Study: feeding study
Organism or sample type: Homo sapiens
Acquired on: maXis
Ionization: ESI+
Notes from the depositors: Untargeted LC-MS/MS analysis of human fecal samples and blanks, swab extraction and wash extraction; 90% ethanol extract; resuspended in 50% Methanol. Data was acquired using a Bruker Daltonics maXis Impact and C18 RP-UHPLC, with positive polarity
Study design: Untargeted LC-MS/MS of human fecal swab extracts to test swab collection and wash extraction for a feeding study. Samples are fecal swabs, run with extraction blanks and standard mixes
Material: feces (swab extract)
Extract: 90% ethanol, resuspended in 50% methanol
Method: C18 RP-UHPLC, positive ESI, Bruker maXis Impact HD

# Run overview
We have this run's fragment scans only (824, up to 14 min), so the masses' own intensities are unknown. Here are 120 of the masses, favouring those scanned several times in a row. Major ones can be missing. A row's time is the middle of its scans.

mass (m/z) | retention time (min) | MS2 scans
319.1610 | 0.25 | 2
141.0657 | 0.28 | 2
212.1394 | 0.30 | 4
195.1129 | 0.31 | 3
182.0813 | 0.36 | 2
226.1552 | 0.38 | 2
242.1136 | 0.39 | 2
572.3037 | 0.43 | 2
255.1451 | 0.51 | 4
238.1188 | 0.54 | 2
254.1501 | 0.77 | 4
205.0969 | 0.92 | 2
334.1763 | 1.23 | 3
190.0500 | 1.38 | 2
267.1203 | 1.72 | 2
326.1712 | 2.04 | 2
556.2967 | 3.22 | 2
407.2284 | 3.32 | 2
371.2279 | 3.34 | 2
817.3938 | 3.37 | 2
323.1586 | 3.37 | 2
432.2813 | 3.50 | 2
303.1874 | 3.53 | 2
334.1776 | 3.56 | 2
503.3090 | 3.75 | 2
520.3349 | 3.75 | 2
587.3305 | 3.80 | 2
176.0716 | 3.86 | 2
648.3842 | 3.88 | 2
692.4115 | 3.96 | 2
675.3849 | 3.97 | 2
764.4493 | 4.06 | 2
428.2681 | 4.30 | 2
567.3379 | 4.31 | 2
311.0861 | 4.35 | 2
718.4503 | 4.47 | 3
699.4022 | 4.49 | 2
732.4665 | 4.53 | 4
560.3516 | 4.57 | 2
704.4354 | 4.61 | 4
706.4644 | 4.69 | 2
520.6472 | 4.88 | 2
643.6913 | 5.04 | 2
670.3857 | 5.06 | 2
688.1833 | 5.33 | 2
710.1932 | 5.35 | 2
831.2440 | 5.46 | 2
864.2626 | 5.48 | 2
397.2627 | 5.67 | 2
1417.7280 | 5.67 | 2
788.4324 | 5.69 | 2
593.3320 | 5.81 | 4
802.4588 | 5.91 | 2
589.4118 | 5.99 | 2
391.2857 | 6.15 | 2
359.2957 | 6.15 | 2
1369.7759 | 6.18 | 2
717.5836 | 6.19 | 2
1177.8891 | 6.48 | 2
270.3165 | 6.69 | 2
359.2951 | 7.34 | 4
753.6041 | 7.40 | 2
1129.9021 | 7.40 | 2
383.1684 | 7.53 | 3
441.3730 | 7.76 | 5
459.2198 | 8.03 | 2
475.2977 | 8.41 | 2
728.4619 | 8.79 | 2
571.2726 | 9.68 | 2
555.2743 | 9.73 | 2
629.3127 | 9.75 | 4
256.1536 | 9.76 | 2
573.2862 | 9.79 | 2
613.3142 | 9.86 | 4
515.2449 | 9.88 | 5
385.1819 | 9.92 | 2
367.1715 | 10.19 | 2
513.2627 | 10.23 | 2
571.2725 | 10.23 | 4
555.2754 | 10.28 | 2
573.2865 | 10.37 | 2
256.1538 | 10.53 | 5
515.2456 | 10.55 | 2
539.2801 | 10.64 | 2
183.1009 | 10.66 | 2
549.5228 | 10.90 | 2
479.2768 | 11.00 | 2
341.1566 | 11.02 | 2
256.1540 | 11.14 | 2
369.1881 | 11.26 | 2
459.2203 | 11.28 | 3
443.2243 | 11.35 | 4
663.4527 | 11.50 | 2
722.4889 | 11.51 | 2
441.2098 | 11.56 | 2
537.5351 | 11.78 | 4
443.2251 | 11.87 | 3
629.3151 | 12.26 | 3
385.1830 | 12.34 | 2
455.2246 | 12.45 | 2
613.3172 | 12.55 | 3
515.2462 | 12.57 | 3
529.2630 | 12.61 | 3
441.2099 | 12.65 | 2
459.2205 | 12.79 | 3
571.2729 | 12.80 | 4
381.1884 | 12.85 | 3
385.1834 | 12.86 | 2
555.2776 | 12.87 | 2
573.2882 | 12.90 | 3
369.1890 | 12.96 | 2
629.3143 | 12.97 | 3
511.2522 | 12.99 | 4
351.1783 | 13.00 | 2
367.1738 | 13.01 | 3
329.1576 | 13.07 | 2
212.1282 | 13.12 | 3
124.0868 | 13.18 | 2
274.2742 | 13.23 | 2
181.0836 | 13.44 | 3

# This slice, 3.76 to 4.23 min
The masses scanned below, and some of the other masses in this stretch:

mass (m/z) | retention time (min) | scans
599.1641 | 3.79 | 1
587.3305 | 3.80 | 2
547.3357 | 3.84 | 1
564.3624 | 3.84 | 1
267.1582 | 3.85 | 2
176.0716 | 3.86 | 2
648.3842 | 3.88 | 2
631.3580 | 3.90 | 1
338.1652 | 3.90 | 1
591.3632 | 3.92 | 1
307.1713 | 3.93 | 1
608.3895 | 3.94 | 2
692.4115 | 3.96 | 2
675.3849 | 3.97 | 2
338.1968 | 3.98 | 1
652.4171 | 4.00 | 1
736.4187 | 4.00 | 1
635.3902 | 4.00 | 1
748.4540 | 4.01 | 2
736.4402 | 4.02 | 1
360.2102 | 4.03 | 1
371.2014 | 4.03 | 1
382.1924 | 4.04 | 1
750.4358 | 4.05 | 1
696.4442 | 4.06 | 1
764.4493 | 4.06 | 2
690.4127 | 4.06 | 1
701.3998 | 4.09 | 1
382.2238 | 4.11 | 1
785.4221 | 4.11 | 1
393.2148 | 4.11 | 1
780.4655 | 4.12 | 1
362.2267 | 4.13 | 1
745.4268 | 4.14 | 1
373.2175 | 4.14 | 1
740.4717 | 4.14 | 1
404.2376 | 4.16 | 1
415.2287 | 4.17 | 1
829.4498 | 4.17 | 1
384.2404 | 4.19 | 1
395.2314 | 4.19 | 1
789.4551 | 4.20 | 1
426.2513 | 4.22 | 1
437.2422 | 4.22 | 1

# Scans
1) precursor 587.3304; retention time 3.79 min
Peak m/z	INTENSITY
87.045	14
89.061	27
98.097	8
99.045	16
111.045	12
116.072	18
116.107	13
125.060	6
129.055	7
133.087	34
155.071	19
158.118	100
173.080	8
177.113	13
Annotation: Ion C26H51O14+, likely [M+H]+ of C26H50O14; structure open. A better scan would help confirm this. Confidence 0.83.
Candidates for C26H50O14 [M+H]+, with the chance of each:
OCCOCCOCCOCCOCCOC1COC2C(OCCOCCOCCOCCOCCO)COC12 (in silico) 0.07
O=C(CCCCC(=O)OCCOCCOCCOCCOCCO)OCCOCCOCCOCCOCCO (in silico) 0.03
other 0.90
Fragment ions:
177.113 C8H17O4+
173.080 C8H13O4+
155.071 C8H11O3+
133.087 C6H13O3+
129.055 C6H9O3+
125.060 C7H9O2+
111.045 C6H7O2+
99.045 C5H7O2+
89.061 C4H9O2+
87.045 C4H7O2+

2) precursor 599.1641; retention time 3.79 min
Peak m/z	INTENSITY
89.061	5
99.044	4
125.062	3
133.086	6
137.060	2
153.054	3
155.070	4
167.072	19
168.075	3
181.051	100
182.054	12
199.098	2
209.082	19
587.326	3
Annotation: Tentative composition C26H31O16+. Confidence 0.53.
Fragment ions:
209.082 C11H13O4+
181.051 C9H9O4+
167.072 C9H11O3+
155.070 C8H11O3+
133.086 C6H13O3+
99.044 C5H7O2+
89.061 C4H9O2+

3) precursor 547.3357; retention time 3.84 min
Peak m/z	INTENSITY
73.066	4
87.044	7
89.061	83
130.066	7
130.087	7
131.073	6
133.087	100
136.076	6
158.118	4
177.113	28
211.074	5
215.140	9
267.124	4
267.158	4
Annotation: [M+H]+ of C24H50O13, probably dodecaethylene glycol, OCCOCCOCCOCCOCCOCCOCCOCCOCCOCCOCCOCCO. Confidence 0.79.
Candidates for C24H50O13 [M+H]+, with the chance of each:
dodecaethylene glycol, OCCOCCOCCOCCOCCOCCOCCOCCOCCOCCOCCOCCO 0.79
other 0.21
Fragment ions:
267.158 C15H23O4+
267.124 C14H19O5+
211.074 C14H11O2+
177.113 C8H17O4+ (*CCOCCOCCOCCO)
133.087 C6H13O3+ (*CCOCCOCCO)
89.061 C4H9O2+ (*CCOCCO)
87.044 C4H7O2+
73.066 C4H9O+

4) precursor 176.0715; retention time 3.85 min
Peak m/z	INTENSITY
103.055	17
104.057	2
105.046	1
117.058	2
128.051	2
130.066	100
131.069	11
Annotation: [M+H]+ of C10H9NO2, probably Indole-3-acetic acid, O=C(O)Cc1c[nH]c2ccccc12. Confidence 0.71. Likely class: Indoles and derivatives.
Candidates for C10H9NO2 [M+H]+, with the chance of each:
Indole-3-acetic acid, O=C(O)Cc1c[nH]c2ccccc12 0.71
other 0.29
Fragment ions:
130.066 C9H8N+ indolylmethyl (quinolinium)
103.055 C8H7+ (loss of C2H3NO2)

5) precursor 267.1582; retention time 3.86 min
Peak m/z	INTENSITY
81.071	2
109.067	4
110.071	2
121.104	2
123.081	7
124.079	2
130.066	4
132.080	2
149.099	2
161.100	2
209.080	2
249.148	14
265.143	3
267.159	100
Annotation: Ion C15H23O4+, likely [M+H]+ of C15H22O4; structure open.

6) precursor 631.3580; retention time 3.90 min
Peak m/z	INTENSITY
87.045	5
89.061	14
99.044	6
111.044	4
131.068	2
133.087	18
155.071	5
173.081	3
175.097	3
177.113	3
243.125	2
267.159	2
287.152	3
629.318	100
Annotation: Tentative composition C28H55O15+. A better scan would help confirm this. Much of the strong signal is not assigned to this ion.

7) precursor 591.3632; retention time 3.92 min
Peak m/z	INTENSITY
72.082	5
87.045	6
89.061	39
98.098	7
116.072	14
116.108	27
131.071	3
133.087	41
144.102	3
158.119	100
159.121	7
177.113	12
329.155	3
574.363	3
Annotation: Composition C26H55O14+; not identified further. A better scan would help confirm this. Much of the strong signal is not assigned to this ion.

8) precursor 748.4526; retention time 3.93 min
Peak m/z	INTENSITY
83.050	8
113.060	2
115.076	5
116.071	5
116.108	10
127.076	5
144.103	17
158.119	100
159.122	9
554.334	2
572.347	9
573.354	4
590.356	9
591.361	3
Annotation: By mass alone: 158.119 C8H16NO2+, 116.108 C6H14NO+, 116.071 C5H10NO2+, 83.050 C5H7O+. Tentative formulas, best first: C37H66NO14+, score 0.12. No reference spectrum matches.

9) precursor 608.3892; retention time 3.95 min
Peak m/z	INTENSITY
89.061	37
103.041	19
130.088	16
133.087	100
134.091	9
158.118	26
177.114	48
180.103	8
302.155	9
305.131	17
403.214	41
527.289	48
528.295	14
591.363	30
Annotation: Tentative composition C26H58NO14+. Confidence 0.76.
Fragment ions:
591.363 C26H55O14+ (loss of NH3)
302.155 C21H20NO+
180.103 C10H14NO2+
177.114 C8H17O4+
158.118 C8H16NO2+
133.087 C6H13O3+

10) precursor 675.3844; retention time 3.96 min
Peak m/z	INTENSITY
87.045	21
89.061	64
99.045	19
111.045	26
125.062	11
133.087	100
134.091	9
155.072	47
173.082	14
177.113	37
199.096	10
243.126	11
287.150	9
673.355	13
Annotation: Tentative composition C30H59O16+. This ion alone may not settle the call. Confidence 0.61.
Fragment ions:
287.150 C14H23O6+
199.096 C10H15O4+
177.113 C8H17O4+
173.082 C8H13O4+
155.072 C8H11O3+
133.087 C6H13O3+
111.045 C6H7O2+
99.045 C5H7O2+
89.061 C4H9O2+
87.045 C4H7O2+

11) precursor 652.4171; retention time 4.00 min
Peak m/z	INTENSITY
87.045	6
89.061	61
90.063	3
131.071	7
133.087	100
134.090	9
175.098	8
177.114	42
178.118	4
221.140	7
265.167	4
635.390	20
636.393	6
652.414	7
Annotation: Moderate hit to HO-PEG14-OH, C(COCCOCCOCCOCCOCCOCCOCCOCCOCCOCCO)OCCOCCOCCO; C28H58O15 as [M+NH4]+. The formula is firmer than the structure.
Fragment ions:
652.414 C28H62NO15+ precursor
635.390 C28H59O15+ (loss of NH3)
221.140 C10H21O5+
177.114 C8H17O4+
175.098 C8H15O4+
133.087 C6H13O3+
131.071 C6H11O3+
89.061 C4H9O2+
87.045 C4H7O2+

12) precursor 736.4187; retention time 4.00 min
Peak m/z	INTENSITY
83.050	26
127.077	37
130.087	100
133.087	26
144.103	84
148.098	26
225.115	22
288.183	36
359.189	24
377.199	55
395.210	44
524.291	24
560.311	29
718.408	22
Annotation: Losses from the precursor: H2O to 718.408. By mass alone: 130.087 C6H12NO2+, 127.077 C7H11O2+. Tentative formulas, best first: C41H58N3O9+, score 0.11. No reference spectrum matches.

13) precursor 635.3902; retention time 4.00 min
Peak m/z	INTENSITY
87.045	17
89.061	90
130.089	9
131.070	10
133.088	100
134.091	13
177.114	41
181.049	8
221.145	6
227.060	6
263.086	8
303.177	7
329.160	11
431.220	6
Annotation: Appears at about the same time as scan 11, and together they fit one molecule, C28H58O15, as [M+NH4]+ there and [M+H]+ here. The ion is then C28H59O15+.
Fragment ions:
329.160 C16H25O7+
303.177 C22H23O+
181.049 C9H9O4+
177.114 C8H17O4+
131.070 C6H11O3+
89.061 C4H9O2+
87.045 C4H7O2+

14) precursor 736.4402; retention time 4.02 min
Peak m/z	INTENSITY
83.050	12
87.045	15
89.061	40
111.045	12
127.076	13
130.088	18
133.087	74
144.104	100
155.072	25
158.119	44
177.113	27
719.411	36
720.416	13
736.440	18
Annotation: Tentative composition C32H66NO17+. This spectrum alone may not be enough to confirm it. Confidence 0.52.
Fragment ions:
736.440 C32H66NO17+ precursor
719.411 C32H63O17+ (loss of NH3)
177.113 C8H17O4+
158.119 C8H16NO2+
155.072 C8H11O3+
133.087 C6H13O3+
127.076 C7H11O2+
111.045 C6H7O2+
89.061 C4H9O2+
87.045 C4H7O2+
83.050 C5H7O+

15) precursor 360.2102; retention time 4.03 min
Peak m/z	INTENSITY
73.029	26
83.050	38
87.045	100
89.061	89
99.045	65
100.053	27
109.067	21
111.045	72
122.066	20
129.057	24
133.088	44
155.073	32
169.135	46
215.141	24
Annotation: By mass alone: 169.135 C9H17N2O+, 99.045 C5H7O2+, 89.061 C4H9O2+, 87.045 C4H7O2+, 83.050 C5H7O+, 73.029 C3H5O2+. Often a marker: 89.061 (polyethylene glycol unit); isomers are possible. Formula: undetermined. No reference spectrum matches.

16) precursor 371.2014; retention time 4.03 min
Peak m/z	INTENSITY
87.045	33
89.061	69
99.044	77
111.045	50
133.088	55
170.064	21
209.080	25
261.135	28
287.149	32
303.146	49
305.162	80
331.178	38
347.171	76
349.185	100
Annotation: By mass alone: 89.061 C4H9O2+, 87.045 C4H7O2+. Often a marker: 89.061 (polyethylene glycol unit); isomers are possible. Formula: undetermined. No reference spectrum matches.

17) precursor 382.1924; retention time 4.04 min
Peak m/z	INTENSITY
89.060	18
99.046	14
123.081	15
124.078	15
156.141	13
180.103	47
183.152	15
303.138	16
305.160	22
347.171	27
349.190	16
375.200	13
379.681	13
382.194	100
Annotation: By mass alone: 99.046 C5H7O2+, 89.060 C4H9O2+. Often a marker: 89.060 (polyethylene glycol unit); isomers are possible. Formula: undetermined. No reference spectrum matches.

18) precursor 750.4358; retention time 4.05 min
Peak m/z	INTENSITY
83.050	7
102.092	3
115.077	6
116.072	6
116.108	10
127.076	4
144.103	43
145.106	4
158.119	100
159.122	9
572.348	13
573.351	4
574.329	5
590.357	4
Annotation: By mass alone: 158.119 C8H16NO2+, 144.103 C7H14NO2+, 116.108 C6H14NO+, 116.072 C5H10NO2+, 115.077 C6H11O2+, 83.050 C5H7O+. Formula: undetermined. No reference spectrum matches.

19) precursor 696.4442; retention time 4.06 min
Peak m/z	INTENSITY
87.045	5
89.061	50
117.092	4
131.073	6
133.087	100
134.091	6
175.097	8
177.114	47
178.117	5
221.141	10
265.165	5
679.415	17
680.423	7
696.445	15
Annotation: Tentatively HO-PEG15-OH, OCCOCCOCCOCCOCCOCCOCCOCCOCCOCCOCCOCCOCCOCCOCCO or a related isomer (C30H62O16, [M+NH4]+). A better scan would help confirm this. Confidence 0.68.
Candidates for C30H62O16 [M+NH4]+, with the chance of each:
HO-PEG15-OH, OCCOCCOCCOCCOCCOCCOCCOCCOCCOCCOCCOCCOCCOCCOCCO 0.39
other 0.61
Fragment ions:
696.445 C30H66NO16+ precursor
679.415 C30H63O16+ (loss of NH3)
265.165 C12H25O6+
221.141 C10H21O5+
177.114 C8H17O4+
175.097 C8H15O4+
133.087 C6H13O3+
89.061 C4H9O2+
87.045 C4H7O2+

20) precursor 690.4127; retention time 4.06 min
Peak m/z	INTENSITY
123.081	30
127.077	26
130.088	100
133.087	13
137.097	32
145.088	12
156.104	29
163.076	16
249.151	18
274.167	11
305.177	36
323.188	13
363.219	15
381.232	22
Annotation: Ion C34H60NO13+, likely [M+H]+ of C34H59NO13; structure open. Confidence 0.89.
Fragment ions:
363.219 C21H31O5+
305.177 C18H25O4+
274.167 C13H24NO5+
249.151 C15H21O3+
163.076 C10H11O2+
137.097 C9H13O+
133.087 C6H13O3+
130.088 C6H12NO2+
127.077 C7H11O2+

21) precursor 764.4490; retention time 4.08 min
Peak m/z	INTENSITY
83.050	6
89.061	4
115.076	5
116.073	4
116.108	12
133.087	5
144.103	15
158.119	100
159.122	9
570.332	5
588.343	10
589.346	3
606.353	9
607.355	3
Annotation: By mass alone: 158.119 C8H16NO2+, 144.103 C7H14NO2+, 116.108 C6H14NO+, 83.050 C5H7O+. Formula: undetermined. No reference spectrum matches.

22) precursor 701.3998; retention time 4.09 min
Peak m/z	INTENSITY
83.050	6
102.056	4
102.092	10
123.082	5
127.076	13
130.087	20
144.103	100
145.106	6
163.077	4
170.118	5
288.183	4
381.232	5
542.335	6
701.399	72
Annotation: Appears at about the same time as scan 19, and together they fit one molecule, C30H62O16, as [M+NH4]+ there and [M+Na]+ here. So this ion is probably C30H62NaO16+.

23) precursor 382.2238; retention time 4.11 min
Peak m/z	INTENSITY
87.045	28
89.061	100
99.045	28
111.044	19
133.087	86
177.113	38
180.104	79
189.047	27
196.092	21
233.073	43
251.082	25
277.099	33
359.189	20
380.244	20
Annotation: Tentative composition C20H32NO6+. A better scan would help confirm this. Confidence 0.83.
Candidates for C20H33NO7 [M+H-H2O]+, with the chance of each:
candoxatrilat, COCCOCC(CC1(C(=O)NC2CCC(C(=O)O)CC2)CCCC1)C(=O)O 0.11
other 0.89
Fragment ions:
180.104 C10H14NO2+
177.113 C8H17O4+
133.087 C6H13O3+
111.044 C6H7O2+
99.045 C5H7O2+
89.061 C4H9O2+
87.045 C4H7O2+

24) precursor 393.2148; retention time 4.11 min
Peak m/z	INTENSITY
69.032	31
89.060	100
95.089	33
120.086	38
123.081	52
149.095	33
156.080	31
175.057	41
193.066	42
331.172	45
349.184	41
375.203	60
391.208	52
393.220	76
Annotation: Losses from the precursor: H2O to 375.203. By mass alone: 89.060 C4H9O2+. Often a marker: 89.060 (polyethylene glycol unit); isomers are possible. Formula: undetermined. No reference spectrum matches.

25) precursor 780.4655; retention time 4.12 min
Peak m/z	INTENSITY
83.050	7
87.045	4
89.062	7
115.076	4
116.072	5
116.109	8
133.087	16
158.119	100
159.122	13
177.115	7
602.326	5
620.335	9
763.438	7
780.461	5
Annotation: By mass alone: 158.119 C8H16NO2+, 116.109 C6H14NO+, 83.050 C5H7O+. Formula: undetermined. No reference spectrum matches.

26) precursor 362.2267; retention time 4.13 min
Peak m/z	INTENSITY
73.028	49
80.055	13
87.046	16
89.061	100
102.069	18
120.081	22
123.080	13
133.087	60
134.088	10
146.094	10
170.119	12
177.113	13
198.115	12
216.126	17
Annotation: By mass alone: 120.081 C8H10N+, 89.061 C4H9O2+, 87.046 C4H7O2+, 73.028 C3H5O2+. Often a marker: 120.081 (phenylalanine immonium), 89.061 (polyethylene glycol unit); isomers are possible. Formula: undetermined. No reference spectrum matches.

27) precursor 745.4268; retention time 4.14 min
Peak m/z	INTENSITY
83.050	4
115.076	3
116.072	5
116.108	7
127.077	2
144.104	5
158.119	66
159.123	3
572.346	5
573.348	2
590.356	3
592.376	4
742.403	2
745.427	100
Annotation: Tentative composition C32H66NaO17+. This ion alone may not settle the call.

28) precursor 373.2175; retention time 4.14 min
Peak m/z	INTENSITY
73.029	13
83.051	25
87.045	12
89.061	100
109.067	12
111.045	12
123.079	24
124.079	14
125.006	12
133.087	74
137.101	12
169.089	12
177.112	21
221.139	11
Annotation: By mass alone: 89.061 C4H9O2+, 87.045 C4H7O2+, 83.051 C5H7O+, 73.029 C3H5O2+. Often a marker: 89.061 (polyethylene glycol unit); isomers are possible. Formula: undetermined. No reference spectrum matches.

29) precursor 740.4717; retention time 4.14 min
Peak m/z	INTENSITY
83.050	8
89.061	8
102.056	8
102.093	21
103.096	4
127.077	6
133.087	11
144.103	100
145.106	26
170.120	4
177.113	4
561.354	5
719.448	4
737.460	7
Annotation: Tentative composition C32H70NO17+. A better scan would help confirm this. Confidence 0.71.
Fragment ions:
561.354 C25H53O13+
177.113 C8H17O4+
133.087 C6H13O3+
127.077 C7H11O2+
89.061 C4H9O2+
83.050 C5H7O+

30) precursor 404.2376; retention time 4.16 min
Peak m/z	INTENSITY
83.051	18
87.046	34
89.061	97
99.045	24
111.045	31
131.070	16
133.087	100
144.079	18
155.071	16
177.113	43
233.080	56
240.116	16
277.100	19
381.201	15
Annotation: By mass alone: 89.061 C4H9O2+, 87.046 C4H7O2+, 83.051 C5H7O+. Often a marker: 89.061 (polyethylene glycol unit); isomers are possible. Formula: undetermined. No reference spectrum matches.

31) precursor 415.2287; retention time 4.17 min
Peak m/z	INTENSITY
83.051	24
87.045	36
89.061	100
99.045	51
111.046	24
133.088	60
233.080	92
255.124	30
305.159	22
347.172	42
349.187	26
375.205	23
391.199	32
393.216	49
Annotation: By mass alone: 89.061 C4H9O2+, 87.045 C4H7O2+, 83.051 C5H7O+. Often a marker: 89.061 (polyethylene glycol unit); isomers are possible. Formula: undetermined. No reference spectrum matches.

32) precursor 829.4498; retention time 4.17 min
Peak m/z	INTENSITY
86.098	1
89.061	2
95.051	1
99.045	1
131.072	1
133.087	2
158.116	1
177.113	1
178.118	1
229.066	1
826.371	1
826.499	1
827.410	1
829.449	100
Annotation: By mass alone: 99.045 C5H7O2+, 89.061 C4H9O2+, 86.098 C5H12N+. Often a marker: 89.061 (polyethylene glycol unit), 86.098 (leucine or isoleucine immonium); isomers are possible. Formula: undetermined. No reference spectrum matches.

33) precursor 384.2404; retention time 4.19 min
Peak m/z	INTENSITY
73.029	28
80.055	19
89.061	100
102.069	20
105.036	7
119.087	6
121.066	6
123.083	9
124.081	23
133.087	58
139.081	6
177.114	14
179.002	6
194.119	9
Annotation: By mass alone: 121.066 C8H9O+, 119.087 C9H11+, 89.061 C4H9O2+, 73.029 C3H5O2+. Often a marker: 89.061 (polyethylene glycol unit); isomers are possible. Formula: undetermined. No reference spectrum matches.

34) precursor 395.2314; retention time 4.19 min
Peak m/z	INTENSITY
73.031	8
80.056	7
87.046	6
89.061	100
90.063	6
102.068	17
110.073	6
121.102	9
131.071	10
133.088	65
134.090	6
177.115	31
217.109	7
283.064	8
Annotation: By mass alone: 121.102 C9H13+, 89.061 C4H9O2+, 87.046 C4H7O2+. Often a marker: 89.061 (polyethylene glycol unit); isomers are possible. Formula: undetermined. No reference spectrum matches.

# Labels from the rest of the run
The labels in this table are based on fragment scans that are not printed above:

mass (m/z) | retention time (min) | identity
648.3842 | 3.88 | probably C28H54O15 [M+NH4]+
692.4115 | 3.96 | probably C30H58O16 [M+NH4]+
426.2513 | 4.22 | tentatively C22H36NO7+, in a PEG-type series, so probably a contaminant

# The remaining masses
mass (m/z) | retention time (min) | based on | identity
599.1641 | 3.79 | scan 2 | tentatively C26H31O16+
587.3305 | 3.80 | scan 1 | probably C26H50O14 [M+H]+, in a PEG-type series, so probably a contaminant
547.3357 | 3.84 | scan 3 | likely dodecaethylene glycol, C24H50O13 [M+H]+, usually a lab contaminant
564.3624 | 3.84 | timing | probably [M+NH4]+ of the molecule that gives 547.3357 (likely dodecaethylene glycol), usually a lab contaminant
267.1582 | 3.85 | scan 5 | probably C15H22O4 [M+H]+
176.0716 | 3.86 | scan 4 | likely Indole-3-acetic acid, C10H9NO2 [M+H]+
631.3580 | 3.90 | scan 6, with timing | probably [M+H]+ of the molecule that gives 648.3842 (C28H54O15)
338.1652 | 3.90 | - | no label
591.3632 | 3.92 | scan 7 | probably C26H55O14+ (the spectrum may be mixed), in a PEG-type series, so probably a contaminant
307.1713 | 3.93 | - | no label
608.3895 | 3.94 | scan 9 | tentatively C26H58NO14+, in a PEG-type series, so probably a contaminant
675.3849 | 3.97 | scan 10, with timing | probably [M+H]+ of the molecule that gives 692.4115 (C30H58O16)
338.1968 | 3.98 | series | probably an ethoxylated polymer, one of a series 44.026 Da apart in neutral mass
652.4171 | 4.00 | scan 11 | tentatively HO-PEG14-OH or an isomer, C28H58O15 [M+NH4]+, usually a lab contaminant
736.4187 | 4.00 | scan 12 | no label
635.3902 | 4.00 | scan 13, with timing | probably [M+H]+ of the molecule that gives 652.4171 (tentatively HO-PEG14-OH or an isomer), usually a lab contaminant
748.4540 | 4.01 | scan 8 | no label
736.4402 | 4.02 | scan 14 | tentatively C32H66NO17+
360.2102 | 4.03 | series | probably an ethoxylated polymer, one of a series 44.026 Da apart in neutral mass
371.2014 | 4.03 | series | probably an ethoxylated polymer, one of a series 44.026 Da apart in neutral mass
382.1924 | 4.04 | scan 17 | no label
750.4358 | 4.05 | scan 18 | no label
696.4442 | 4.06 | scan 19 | tentatively HO-PEG15-OH or an isomer, C30H62O16 [M+NH4]+, usually a lab contaminant
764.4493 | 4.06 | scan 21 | no label
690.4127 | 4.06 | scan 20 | probably C34H59NO13 [M+H]+
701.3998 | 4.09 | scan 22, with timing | probably [M+Na]+ of the molecule that gives 696.4442 (tentatively HO-PEG15-OH or an isomer), usually a lab contaminant
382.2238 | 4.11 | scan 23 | tentatively C20H32NO6+, in a PEG-type series, so probably a contaminant
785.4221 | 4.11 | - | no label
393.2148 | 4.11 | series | probably an ethoxylated polymer, one of a series 44.026 Da apart in neutral mass
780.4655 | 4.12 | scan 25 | no label
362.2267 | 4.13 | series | probably an ethoxylated polymer, one of a series 44.026 Da apart in neutral mass
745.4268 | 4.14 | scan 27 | tentatively C32H66NaO17+
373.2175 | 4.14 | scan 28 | no label
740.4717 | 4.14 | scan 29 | tentatively C32H70NO17+, in a PEG-type series, so probably a contaminant
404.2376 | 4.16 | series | probably an ethoxylated polymer, one of a series 44.026 Da apart in neutral mass
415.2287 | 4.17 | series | probably an ethoxylated polymer, one of a series 44.026 Da apart in neutral mass
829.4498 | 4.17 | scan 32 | no label
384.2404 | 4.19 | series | probably an ethoxylated polymer, one of a series 44.026 Da apart in neutral mass
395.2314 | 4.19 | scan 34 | no label
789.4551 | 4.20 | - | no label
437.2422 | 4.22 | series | probably an ethoxylated polymer, one of a series 44.026 Da apart in neutral mass

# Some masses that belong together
- At 3.84 min, 2 masses probably come from one molecule, likely dodecaethylene glycol (C24H50O13), usually a lab contaminant: 547.3357 [M+H]+ and 564.3624 [M+NH4]+.
- At 3.88 min, 2 masses probably come from one molecule, C28H54O15: 648.3842 [M+NH4]+ and 631.3580 [M+H]+.
- At 3.96 min, 2 masses probably come from one molecule, C30H58O16: 692.4115 [M+NH4]+ and 675.3849 [M+H]+.
- At 4.00 min, 2 masses probably come from one molecule, tentatively HO-PEG14-OH or an isomer (C28H58O15), usually a lab contaminant: 652.4171 [M+NH4]+ and 635.3902 [M+H]+.
- At 4.06 min, 2 masses probably come from one molecule, tentatively HO-PEG15-OH or an isomer (C30H62O16), usually a lab contaminant: 696.4442 [M+NH4]+ and 701.3998 [M+Na]+.